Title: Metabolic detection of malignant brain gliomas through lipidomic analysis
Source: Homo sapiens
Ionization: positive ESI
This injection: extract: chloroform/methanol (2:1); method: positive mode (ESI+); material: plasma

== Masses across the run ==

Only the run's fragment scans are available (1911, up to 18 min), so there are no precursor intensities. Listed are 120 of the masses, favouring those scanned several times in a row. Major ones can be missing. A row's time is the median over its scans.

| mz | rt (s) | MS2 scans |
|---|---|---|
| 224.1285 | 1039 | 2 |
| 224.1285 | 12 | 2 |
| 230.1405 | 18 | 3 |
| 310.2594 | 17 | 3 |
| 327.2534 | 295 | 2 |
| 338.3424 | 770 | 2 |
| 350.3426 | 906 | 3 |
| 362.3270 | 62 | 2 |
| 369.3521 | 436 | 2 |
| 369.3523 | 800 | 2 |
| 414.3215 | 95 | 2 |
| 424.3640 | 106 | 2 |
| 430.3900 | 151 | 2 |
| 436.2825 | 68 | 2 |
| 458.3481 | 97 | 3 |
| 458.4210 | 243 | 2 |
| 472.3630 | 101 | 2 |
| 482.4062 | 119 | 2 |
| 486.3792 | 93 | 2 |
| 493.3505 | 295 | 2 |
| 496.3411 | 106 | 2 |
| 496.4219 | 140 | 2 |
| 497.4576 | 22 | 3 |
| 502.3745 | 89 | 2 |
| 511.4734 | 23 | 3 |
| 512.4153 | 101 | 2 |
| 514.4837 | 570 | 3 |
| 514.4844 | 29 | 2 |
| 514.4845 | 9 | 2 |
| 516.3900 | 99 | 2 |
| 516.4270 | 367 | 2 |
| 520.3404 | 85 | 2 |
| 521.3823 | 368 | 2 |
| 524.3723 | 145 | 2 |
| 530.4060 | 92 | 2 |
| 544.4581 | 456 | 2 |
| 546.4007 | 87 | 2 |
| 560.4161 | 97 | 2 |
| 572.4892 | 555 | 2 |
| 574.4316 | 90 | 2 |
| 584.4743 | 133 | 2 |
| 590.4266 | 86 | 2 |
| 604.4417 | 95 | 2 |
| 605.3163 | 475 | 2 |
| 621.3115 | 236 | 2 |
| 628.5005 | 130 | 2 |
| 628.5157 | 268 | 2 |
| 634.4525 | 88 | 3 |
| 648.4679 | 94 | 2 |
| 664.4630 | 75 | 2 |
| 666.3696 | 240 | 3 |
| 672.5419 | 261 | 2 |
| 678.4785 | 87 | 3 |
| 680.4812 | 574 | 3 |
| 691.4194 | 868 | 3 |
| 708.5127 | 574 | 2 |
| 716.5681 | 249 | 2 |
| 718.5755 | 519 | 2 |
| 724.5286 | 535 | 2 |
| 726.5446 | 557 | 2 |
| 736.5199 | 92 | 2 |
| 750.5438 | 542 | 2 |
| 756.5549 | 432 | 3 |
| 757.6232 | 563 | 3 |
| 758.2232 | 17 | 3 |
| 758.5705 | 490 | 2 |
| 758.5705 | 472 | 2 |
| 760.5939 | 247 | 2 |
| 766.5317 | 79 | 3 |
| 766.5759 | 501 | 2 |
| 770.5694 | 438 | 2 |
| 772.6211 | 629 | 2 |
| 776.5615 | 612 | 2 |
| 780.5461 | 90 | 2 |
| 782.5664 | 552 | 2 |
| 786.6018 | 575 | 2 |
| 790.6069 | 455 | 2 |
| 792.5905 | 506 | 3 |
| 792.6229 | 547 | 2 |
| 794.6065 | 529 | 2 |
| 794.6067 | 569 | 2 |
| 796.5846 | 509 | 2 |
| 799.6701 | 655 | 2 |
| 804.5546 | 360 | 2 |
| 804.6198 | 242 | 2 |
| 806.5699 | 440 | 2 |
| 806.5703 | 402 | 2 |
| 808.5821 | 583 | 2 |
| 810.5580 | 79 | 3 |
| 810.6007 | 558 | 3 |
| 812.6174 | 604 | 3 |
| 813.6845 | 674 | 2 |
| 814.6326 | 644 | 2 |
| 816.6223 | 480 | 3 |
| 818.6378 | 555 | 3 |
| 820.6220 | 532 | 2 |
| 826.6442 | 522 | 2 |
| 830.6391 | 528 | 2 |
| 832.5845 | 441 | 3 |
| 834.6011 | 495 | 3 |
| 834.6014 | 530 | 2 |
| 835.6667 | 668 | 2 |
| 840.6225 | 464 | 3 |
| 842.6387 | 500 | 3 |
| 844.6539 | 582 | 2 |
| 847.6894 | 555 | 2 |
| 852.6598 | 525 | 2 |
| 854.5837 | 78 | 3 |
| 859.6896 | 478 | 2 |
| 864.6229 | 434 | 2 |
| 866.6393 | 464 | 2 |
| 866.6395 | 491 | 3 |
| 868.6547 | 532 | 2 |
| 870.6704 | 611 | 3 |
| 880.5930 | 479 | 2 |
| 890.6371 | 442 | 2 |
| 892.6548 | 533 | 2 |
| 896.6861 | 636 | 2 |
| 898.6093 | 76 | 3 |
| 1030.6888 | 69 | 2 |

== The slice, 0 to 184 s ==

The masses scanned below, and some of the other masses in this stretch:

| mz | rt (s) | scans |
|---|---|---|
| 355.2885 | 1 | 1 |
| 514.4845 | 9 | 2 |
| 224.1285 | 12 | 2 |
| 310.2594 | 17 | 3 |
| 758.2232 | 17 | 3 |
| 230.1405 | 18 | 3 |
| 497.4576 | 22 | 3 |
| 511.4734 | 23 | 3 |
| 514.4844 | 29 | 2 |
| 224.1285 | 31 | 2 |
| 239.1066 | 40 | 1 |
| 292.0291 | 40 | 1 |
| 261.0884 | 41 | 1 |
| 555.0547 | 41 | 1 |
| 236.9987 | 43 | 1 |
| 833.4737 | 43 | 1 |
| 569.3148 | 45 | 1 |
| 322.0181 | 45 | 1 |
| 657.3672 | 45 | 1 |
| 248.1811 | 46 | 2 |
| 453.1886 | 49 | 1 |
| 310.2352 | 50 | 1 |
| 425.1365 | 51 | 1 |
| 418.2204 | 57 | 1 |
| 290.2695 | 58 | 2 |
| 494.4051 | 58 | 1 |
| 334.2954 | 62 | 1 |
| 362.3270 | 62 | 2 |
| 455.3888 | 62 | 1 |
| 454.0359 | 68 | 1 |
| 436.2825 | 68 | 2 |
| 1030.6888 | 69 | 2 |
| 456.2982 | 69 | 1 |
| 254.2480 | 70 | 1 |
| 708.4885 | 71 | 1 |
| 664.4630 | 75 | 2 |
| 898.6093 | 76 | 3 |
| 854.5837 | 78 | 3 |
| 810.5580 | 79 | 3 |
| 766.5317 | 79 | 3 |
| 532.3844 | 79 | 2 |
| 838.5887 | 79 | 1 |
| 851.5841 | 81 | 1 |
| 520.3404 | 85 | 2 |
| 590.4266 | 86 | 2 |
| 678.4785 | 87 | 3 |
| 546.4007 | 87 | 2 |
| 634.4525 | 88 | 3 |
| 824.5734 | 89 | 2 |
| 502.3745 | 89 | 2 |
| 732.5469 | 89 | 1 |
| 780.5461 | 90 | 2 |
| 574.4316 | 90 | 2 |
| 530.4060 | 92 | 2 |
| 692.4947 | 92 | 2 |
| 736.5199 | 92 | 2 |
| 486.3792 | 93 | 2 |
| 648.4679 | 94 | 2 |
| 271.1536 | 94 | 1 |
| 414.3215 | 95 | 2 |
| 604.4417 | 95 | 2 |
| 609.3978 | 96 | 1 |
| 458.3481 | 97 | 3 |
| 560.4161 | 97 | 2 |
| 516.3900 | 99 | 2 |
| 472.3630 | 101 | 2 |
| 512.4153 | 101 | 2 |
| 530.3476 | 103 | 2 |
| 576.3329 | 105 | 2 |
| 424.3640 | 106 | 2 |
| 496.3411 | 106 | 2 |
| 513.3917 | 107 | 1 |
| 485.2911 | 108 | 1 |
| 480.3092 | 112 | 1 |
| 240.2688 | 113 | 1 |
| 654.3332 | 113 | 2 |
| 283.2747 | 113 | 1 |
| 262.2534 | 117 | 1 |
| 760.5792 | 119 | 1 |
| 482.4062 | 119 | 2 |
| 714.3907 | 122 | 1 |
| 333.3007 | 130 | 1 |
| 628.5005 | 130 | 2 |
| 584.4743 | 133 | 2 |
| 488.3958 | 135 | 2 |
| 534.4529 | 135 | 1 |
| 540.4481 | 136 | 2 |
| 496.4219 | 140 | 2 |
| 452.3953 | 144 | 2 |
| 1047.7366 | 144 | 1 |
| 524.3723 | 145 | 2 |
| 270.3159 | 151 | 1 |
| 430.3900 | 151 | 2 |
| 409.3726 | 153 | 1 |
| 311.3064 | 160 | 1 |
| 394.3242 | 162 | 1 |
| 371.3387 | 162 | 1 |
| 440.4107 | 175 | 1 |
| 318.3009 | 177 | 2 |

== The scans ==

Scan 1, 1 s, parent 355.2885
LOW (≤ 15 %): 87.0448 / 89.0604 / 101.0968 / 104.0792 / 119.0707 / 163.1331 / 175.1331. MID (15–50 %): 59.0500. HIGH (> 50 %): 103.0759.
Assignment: Ion C17H40NO6+, likely [M+NH4]+ of C17H36O6; structure open. Estimated probability 0.86. Class: Organooxygen compounds. What was isolated is the M+1 isotope of that ion.

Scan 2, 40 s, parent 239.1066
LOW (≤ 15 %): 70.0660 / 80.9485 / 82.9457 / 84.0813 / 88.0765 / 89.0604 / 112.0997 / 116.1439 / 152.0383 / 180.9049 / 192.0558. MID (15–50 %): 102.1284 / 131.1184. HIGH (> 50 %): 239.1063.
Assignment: Fragments: 152.0383 C4H10NO3S+, 131.1184 C6H15N2O+, 102.1284 C6H16N+, 88.0765 C4H10NO+. Best structure, with high confidence: 4-(2-Hydroxyethyl)-1-piperazineethanesulfonic acid, O=S(=O)(O)CCN1CCN(CCO)CC1 (C8H18N2O4S, [M+H]+). Estimated probability 0.96. Class: Diazinanes.
Chance of each structure for C8H18N2O4S [M+H]+: 4-(2-Hydroxyethyl)-1-piperazineethanesulfonic acid, O=S(=O)(O)CCN1CCN(CCO)CC1 (96%); none of these (4%)

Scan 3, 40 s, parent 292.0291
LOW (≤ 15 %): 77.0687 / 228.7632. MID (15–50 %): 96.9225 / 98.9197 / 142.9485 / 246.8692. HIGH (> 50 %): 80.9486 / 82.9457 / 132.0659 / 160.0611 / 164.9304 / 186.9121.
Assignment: Likely inorganic or metal-containing ion. Estimated probability 0.65.

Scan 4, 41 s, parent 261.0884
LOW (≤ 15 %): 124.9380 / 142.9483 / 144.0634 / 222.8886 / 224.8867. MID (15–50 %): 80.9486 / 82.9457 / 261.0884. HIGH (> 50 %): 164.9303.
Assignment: Comes out with scan 2, and together they fit one molecule, C8H18N2O4S, as [M+H]+ there and [M+Na]+ here. So this ion is probably C8H18N2NaO4S+.

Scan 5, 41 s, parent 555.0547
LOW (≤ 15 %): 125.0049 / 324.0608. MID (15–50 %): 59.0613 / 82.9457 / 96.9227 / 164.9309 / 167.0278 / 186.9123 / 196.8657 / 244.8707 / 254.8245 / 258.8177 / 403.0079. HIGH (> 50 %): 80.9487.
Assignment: Likely inorganic or metal-containing ion. Estimated probability 0.80.

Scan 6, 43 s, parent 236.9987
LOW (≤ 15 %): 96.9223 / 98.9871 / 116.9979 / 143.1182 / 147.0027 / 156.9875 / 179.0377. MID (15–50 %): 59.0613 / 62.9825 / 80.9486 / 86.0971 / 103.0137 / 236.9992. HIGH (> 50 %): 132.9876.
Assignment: No annotation.

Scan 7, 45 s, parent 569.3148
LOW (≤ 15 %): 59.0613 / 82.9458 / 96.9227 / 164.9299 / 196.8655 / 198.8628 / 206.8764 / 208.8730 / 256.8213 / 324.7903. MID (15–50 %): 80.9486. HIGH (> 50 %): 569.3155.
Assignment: Tentative composition C24H50NaO13+. Another ion of the same compound would help confirm this.

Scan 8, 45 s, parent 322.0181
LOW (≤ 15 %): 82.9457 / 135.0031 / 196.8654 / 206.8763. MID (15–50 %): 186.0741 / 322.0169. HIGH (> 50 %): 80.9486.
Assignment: Likely inorganic or metal-containing ion. Estimated probability 0.80.

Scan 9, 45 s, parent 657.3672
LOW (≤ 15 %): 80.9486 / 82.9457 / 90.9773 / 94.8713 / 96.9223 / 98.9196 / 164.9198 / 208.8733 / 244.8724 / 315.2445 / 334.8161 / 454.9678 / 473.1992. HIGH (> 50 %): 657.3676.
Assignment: Tentative composition C28H58NaO15+. Another ion of the same compound would help confirm this.

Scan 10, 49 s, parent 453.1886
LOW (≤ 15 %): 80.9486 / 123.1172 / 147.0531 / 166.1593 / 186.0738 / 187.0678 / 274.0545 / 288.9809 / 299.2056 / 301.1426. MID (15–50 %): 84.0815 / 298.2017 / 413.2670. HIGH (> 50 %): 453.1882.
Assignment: Low-mass fragments fit 166.1593 C11H20N+, 123.1172 C9H15+, 84.0815 C5H10N+. Commonly read as 84.0815 (lysine or pipecolate immonium), though other structures fit.

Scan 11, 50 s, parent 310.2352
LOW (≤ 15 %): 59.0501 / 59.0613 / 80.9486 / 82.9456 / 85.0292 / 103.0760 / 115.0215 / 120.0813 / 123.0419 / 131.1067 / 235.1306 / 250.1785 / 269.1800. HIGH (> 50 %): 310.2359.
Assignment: Low-mass fragments fit 103.0760 C5H11O2+, 85.0292 C4H5O2+.

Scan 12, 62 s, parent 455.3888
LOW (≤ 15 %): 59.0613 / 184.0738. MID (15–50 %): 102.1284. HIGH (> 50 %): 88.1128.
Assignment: Low-mass fragments fit 102.1284 C6H16N+, 88.1128 C5H14N+.

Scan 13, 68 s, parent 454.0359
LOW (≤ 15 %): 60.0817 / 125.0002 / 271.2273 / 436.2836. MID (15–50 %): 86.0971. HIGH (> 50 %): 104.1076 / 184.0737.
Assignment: Formula candidates: C12H18NNaO14P+, score 0.26. Low-mass fragments fit 104.1076 C5H14NO+, 86.0971 C5H12N+. Commonly read as 104.1076 (choline), though other structures fit.

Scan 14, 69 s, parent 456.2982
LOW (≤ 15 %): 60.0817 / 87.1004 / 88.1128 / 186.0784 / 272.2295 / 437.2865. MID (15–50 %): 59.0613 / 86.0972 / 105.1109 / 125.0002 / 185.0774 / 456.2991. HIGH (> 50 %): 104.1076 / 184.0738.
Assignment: Low-mass fragments fit 104.1076 C5H14NO+, 88.1128 C5H14N+, 86.0972 C5H12N+. Commonly read as 104.1076 (choline), though other structures fit.

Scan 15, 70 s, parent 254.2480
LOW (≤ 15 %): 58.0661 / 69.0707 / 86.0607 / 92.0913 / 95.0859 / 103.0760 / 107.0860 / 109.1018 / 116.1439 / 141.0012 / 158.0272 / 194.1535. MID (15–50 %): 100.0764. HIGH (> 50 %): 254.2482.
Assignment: Assigned ions: 116.1439 C7H18N+, 100.0764 C5H10NO+, 86.0607 C4H8NO+. Tentative composition C16H32NO+. Possibly formed in the source. Estimated probability 0.75.

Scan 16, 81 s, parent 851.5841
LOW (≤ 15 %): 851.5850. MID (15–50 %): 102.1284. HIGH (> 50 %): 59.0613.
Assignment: Tentative composition C43H83N2O14+. Another ion of the same compound would help confirm this. Estimated probability 0.65.

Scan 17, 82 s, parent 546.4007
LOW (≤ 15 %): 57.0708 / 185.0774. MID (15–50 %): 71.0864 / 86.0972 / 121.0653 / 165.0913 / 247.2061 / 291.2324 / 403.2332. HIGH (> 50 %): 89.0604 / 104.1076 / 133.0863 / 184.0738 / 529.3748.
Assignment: Neutral losses: NH3 to 529.3748. Low-mass fragments fit 133.0863 C6H13O3+, 121.0653 C8H9O+, 104.1076 C5H14NO+, 89.0604 C4H9O2+, 71.0864 C5H11+. Commonly read as 133.0863 (polyethylene glycol unit), 104.1076 (choline), 89.0604 (polyethylene glycol unit), though other structures fit.

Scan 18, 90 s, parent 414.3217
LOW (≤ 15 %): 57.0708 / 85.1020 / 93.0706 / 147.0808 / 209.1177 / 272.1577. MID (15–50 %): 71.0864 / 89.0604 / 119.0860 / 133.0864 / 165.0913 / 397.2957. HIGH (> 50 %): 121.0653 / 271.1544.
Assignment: Assigned product ions: 397.2957 C23H41O5+, 271.1544 C14H23O5+, 165.0913 C10H13O2+, 121.0653 C8H9O+, 119.0860 C9H11+, 71.0864 C5H11+. Ion C23H44NO5+, likely [M+NH4]+ of C23H40O5; structure open. Estimated probability 0.97.

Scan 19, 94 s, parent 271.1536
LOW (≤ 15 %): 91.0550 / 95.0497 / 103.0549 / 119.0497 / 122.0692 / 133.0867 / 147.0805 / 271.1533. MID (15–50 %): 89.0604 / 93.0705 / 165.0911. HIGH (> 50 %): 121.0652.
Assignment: Fragment formulas: 165.0911 C10H13O2+, 133.0867 C6H13O3+, 121.0652 C8H9O+, 93.0705 C7H9+, 91.0550 C7H7+, 89.0604 C4H9O2+. [M+H]+ of C14H22O5, probably 2-[2-[2-(2-phenoxyethoxy)ethoxy]ethoxy]ethanol, OCCOCCOCCOCCOc1ccccc1. Estimated probability 0.77. Class: Phenol ethers.
Chance of each structure for C14H22O5 [M+H]+: 2-[2-[2-(2-phenoxyethoxy)ethoxy]ethoxy]ethanol, OCCOCCOCCOCCOc1ccccc1 (77%); none of these (23%)

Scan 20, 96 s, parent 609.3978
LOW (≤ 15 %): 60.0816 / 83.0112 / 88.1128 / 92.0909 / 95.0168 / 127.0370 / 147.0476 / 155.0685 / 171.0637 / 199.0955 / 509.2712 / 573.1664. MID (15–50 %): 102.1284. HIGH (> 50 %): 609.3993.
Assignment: Tentative composition C32H58NaO9+. Another ion of the same compound would help confirm this.

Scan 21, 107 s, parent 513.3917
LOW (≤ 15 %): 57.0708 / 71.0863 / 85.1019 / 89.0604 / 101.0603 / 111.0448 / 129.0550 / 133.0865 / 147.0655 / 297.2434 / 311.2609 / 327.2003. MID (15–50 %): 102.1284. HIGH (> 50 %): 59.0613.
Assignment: Low-mass fragments fit 111.0448 C6H7O2+, 102.1284 C6H16N+, 89.0604 C4H9O2+, 85.1019 C6H13+, 71.0863 C5H11+.

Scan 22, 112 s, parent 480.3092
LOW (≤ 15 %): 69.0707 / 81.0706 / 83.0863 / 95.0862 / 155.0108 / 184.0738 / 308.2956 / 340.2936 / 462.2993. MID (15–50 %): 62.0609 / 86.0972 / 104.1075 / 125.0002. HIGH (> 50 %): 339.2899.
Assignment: Assigned product ions: 184.0738 C5H15NO4P+, 125.0002 C2H6O4P+, 104.1075 C5H14NO+, 86.0972 C5H12N+, 69.0707 C5H9+, 62.0609 C2H8NO+. Composition C23H47NO7P+; not identified further. Estimated probability 1.00. Class: Glycerophospholipids.

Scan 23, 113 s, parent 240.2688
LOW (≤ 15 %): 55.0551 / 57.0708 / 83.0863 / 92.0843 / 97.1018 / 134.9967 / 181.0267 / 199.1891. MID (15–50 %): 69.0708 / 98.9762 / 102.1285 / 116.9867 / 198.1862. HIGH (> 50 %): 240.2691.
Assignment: Assigned ions: 102.1285 C6H16N+, 83.0863 C6H11+, 69.0708 C5H9+. Tentative composition C16H34N+.

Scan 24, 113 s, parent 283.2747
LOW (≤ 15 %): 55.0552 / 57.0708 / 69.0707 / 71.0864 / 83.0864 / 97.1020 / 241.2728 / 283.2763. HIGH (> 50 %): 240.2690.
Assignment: Ion C17H35N2O+, likely [M+H]+ of C17H34N2O; structure open. Estimated probability 0.82.
Chance of each structure for C17H34N2O [M+H]+: [(Z)-hexadec-7-enyl]urea, CCCCCCCCC=CCCCCCCNC(N)=O (44%); none of these (56%)

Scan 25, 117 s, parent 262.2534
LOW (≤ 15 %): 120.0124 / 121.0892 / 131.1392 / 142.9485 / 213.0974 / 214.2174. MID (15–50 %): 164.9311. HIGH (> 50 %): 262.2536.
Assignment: Composition C18H32N+; not identified further. Possibly formed in the source.

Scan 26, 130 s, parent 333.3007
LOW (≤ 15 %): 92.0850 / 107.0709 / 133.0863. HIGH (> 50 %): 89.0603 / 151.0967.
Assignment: Assigned ions: 151.0967 C6H15O4+, 107.0709 C4H11O3+. Tentatively 2-[2-(2-tridecoxyethoxy)ethoxy]ethanol, CCCCCCCCCCCCCOCCOCCOCCO or a related isomer (C19H40O4, [M+H]+). Estimated probability 0.70. Class: Organooxygen compounds.

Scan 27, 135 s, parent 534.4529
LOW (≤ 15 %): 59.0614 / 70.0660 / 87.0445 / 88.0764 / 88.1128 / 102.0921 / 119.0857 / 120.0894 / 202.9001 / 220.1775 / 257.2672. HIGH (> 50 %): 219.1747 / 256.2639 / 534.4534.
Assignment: Low-mass fragments fit 119.0857 C9H11+, 88.1128 C5H14N+, 88.0764 C4H10NO+.

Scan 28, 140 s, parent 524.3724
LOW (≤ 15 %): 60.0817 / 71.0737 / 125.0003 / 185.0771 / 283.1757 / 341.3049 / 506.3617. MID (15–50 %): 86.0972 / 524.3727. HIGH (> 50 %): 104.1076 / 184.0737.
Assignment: Fragment formulas: 506.3617 C26H53NO6P+, 184.0737 C5H15NO4P+, 125.0003 C2H6O4P+, 104.1076 C5H14NO+, 86.0972 C5H12N+, 60.0817 C3H10N+. Level 3: LPC 18:0 | C26H54NO7P | [M+H]+.

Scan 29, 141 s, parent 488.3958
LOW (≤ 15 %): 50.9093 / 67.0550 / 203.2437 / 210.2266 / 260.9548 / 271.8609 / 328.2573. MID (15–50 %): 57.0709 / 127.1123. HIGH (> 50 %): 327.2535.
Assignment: Assigned product ions: 127.1123 C8H15O+, 57.0709 C4H9+. Tentative composition C27H54NO6+.

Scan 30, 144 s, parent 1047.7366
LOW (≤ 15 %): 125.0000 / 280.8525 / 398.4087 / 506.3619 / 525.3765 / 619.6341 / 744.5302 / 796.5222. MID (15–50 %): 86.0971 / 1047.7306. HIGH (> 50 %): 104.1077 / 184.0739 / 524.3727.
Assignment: Appears at about the same time as scan 28, and the two masses fit one molecule, C26H54NO7P, as [M+H]+ there and [2M+H]+ here. So this ion is probably C52H109N2O14P2+.

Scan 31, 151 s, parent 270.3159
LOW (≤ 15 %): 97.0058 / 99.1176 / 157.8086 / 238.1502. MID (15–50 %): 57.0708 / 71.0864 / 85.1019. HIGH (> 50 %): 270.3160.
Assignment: Assigned ions: 85.1019 C6H13+, 71.0864 C5H11+, 57.0708 C4H9+. Composition C18H40N+; not identified further. Estimated probability 1.00. Class: Organonitrogen compounds.

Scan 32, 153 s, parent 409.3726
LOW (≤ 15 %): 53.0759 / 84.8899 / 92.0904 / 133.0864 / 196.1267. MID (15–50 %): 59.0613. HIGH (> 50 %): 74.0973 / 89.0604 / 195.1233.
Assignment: Tentative composition C22H50NO5+. What was isolated is the M+1 isotope of that ion. Estimated probability 0.82.

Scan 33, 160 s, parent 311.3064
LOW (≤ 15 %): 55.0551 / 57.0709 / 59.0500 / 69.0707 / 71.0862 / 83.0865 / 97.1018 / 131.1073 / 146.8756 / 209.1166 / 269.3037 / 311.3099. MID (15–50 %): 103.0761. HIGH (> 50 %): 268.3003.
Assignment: Assigned ions: 268.3003 C18H38N+, 83.0865 C6H11+, 69.0707 C5H9+, 59.0500 C3H7O+, 57.0709 C4H9+, 55.0551 C4H7+. Ion C19H39N2O+, likely [M+H]+ of C19H38N2O; structure open. Estimated probability 0.86.
Chance of each structure for C19H38N2O [M+H]+: [(Z)-octadec-9-enyl]urea, CCCCCCCCC=CCCCCCCCCNC(N)=O (52%); none of these (48%)

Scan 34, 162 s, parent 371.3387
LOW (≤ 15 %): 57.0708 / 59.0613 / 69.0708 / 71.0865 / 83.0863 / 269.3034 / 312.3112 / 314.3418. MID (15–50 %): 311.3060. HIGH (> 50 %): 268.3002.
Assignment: Fragments: 268.3002 C18H38N+, 83.0863 C6H11+, 69.0708 C5H9+. Tentative composition C20H43N4O2+. Estimated probability 0.73.

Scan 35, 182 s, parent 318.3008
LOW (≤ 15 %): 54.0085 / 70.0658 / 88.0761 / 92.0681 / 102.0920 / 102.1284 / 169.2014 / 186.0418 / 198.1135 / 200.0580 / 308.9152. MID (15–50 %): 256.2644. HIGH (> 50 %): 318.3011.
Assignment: Assigned ions: 256.2644 C16H34NO+, 102.1284 C6H16N+. Ion C18H40NO3+, likely [M+H]+ of C18H39NO3; structure open. Estimated probability 0.81.

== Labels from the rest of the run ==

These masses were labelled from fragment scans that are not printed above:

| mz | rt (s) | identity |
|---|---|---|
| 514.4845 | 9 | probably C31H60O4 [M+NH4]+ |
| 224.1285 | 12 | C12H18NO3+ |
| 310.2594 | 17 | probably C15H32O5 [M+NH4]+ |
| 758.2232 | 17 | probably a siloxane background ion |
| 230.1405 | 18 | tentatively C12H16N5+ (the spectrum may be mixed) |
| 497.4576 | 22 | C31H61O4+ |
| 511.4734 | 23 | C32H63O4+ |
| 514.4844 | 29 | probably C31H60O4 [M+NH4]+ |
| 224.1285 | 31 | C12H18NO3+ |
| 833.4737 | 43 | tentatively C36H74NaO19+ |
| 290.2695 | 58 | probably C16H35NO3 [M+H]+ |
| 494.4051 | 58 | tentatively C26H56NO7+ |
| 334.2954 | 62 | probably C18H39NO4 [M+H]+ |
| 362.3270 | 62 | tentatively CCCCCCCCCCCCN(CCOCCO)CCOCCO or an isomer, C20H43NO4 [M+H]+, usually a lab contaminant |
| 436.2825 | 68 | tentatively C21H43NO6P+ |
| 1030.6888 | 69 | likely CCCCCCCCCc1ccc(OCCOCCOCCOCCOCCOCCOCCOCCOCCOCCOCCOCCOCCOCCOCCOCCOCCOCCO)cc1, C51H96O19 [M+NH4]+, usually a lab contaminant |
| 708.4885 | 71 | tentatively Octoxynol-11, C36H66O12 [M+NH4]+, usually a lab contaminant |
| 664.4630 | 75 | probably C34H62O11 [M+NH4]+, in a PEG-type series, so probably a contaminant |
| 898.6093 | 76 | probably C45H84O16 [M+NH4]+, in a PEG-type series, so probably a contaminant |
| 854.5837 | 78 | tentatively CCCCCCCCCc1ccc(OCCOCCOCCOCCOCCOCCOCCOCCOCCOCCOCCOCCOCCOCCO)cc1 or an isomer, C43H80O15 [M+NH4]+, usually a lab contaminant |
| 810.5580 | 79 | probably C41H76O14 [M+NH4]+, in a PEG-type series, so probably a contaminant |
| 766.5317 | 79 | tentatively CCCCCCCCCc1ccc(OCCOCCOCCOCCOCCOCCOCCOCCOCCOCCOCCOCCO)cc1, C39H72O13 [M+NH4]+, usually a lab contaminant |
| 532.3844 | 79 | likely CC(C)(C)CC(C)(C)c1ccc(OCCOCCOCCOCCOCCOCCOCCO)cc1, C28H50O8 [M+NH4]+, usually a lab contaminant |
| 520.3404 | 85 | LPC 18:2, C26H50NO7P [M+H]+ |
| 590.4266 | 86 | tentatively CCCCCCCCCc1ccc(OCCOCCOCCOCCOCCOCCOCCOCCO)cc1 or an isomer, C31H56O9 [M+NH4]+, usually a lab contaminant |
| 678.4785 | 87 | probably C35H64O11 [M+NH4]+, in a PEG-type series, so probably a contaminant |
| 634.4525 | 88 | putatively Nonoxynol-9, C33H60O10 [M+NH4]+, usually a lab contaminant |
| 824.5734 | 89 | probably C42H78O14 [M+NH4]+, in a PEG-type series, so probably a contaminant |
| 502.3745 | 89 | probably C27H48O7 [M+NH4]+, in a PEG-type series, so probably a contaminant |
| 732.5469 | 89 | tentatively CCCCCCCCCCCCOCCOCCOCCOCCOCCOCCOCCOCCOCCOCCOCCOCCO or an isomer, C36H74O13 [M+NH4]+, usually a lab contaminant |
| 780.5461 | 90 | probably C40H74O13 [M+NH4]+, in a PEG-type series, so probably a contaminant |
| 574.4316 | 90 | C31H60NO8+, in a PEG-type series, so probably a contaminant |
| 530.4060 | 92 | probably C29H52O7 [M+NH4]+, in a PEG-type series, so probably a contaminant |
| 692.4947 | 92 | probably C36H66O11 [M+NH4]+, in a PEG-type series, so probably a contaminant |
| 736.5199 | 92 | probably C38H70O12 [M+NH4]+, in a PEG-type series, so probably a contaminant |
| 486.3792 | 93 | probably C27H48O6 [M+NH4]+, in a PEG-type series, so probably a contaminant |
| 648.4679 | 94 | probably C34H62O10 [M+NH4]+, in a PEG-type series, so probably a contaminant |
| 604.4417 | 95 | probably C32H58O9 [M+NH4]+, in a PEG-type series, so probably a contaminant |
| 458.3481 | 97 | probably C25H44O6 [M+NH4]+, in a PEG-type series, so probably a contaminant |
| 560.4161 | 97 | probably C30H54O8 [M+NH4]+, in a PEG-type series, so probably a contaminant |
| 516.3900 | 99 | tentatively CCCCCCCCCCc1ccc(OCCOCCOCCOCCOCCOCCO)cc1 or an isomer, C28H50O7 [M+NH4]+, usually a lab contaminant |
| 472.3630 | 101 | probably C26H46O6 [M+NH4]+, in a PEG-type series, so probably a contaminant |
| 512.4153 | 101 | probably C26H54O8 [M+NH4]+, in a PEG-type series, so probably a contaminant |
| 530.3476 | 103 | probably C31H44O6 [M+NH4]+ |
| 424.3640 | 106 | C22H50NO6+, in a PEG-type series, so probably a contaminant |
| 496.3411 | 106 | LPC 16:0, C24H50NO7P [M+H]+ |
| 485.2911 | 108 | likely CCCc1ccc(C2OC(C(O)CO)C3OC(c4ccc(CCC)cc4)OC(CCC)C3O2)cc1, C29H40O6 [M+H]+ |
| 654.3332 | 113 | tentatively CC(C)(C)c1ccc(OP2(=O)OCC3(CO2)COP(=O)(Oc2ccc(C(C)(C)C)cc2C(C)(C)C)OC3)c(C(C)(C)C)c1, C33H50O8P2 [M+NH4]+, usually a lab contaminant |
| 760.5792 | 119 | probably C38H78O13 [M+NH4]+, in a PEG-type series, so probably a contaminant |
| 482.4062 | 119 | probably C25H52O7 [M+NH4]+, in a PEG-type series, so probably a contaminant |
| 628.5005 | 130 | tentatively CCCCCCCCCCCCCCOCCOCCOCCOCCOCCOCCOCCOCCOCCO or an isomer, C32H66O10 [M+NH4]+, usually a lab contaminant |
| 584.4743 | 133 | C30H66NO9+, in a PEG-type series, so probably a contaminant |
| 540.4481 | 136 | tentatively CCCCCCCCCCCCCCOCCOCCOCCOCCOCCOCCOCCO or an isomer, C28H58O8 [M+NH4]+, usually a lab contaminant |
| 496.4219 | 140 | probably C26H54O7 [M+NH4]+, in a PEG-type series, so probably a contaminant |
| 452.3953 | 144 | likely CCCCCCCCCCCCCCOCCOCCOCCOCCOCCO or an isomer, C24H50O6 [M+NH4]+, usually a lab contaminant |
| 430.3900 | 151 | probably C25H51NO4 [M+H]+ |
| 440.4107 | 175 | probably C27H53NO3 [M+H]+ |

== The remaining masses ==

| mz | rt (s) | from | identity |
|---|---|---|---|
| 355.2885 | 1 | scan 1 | perhaps an isotope peak of C17H40NO6+ |
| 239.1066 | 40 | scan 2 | 4-(2-Hydroxyethyl)-1-piperazineethanesulfonic acid, C8H18N2O4S [M+H]+, usually a lab contaminant |
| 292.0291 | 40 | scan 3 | probably an inorganic or metal-containing ion |
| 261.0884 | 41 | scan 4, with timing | probably [M+Na]+ of the molecule that gives 239.1066 (C8H18N2O4S), usually a lab contaminant |
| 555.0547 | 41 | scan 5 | probably an inorganic or metal-containing ion |
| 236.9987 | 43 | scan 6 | unknown |
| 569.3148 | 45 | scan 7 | tentatively C24H50NaO13+ |
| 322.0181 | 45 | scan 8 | probably an inorganic or metal-containing ion |
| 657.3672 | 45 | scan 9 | tentatively C28H58NaO15+ |
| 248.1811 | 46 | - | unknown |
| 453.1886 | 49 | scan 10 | unknown |
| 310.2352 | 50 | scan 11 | unknown |
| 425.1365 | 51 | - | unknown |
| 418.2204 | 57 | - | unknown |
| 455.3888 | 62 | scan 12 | unknown |
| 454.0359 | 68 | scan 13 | unknown |
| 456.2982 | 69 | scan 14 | unknown |
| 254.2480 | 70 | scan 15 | tentatively C16H32NO+ |
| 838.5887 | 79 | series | probably an ethoxylated polymer, in a series with steps of C2H4O |
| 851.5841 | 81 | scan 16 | tentatively C43H83N2O14+ |
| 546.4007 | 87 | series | probably an ethoxylated polymer, in a series with steps of C2H4O |
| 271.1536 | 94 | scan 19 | likely 2-[2-[2-(2-phenoxyethoxy)ethoxy]ethoxy]ethanol, C14H22O5 [M+H]+, usually a lab contaminant |
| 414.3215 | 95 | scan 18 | probably C23H40O5 [M+NH4]+, in a PEG-type series, so probably a contaminant |
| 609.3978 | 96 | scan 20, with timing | probably [M+Na]+ of the molecule that gives 604.4417 (C32H58O9), in a PEG-type series, so probably a contaminant |
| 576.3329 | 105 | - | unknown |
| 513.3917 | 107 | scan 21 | unknown |
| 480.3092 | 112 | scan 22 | C23H47NO7P+ |
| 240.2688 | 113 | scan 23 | tentatively C16H34N+ |
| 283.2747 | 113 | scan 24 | probably C17H34N2O [M+H]+ |
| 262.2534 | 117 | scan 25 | probably C18H32N+ |
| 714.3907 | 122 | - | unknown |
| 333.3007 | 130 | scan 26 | tentatively 2-[2-(2-tridecoxyethoxy)ethoxy]ethanol or an isomer, C19H40O4 [M+H]+, usually a lab contaminant |
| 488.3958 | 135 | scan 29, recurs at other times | tentatively C27H54NO6+ (perhaps background, or a peak's tail) |
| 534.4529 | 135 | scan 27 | unknown |
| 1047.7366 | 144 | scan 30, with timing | probably [2M+H]+ of the molecule that gives 524.3723 (LPC 18:0) |
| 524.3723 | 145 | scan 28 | LPC 18:0, C26H54NO7P [M+H]+ |
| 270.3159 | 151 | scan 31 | C18H40N+ |
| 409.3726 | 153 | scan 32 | perhaps an isotope peak of C22H50NO5+ |
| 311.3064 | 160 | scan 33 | probably C19H38N2O [M+H]+ |
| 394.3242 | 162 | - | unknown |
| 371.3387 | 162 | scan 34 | tentatively C20H43N4O2+ |
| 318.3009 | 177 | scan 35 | probably C18H39NO3 [M+H]+ |

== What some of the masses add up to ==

- At 40 s, 2 masses probably come from one molecule, 4-(2-Hydroxyethyl)-1-piperazineethanesulfonic acid (C8H18N2O4S), usually a lab contaminant: 239.1066 [M+H]+ and 261.0884 [M+Na]+.
- At 95 s, 2 masses probably come from one molecule, C32H58O9, in a PEG-type series, so probably a contaminant: 604.4417 [M+NH4]+ and 609.3978 [M+Na]+.
- At 145 s, 2 masses probably come from one molecule, LPC 18:0 (C26H54NO7P): 524.3723 [M+H]+ and 1047.7366 [2M+H]+.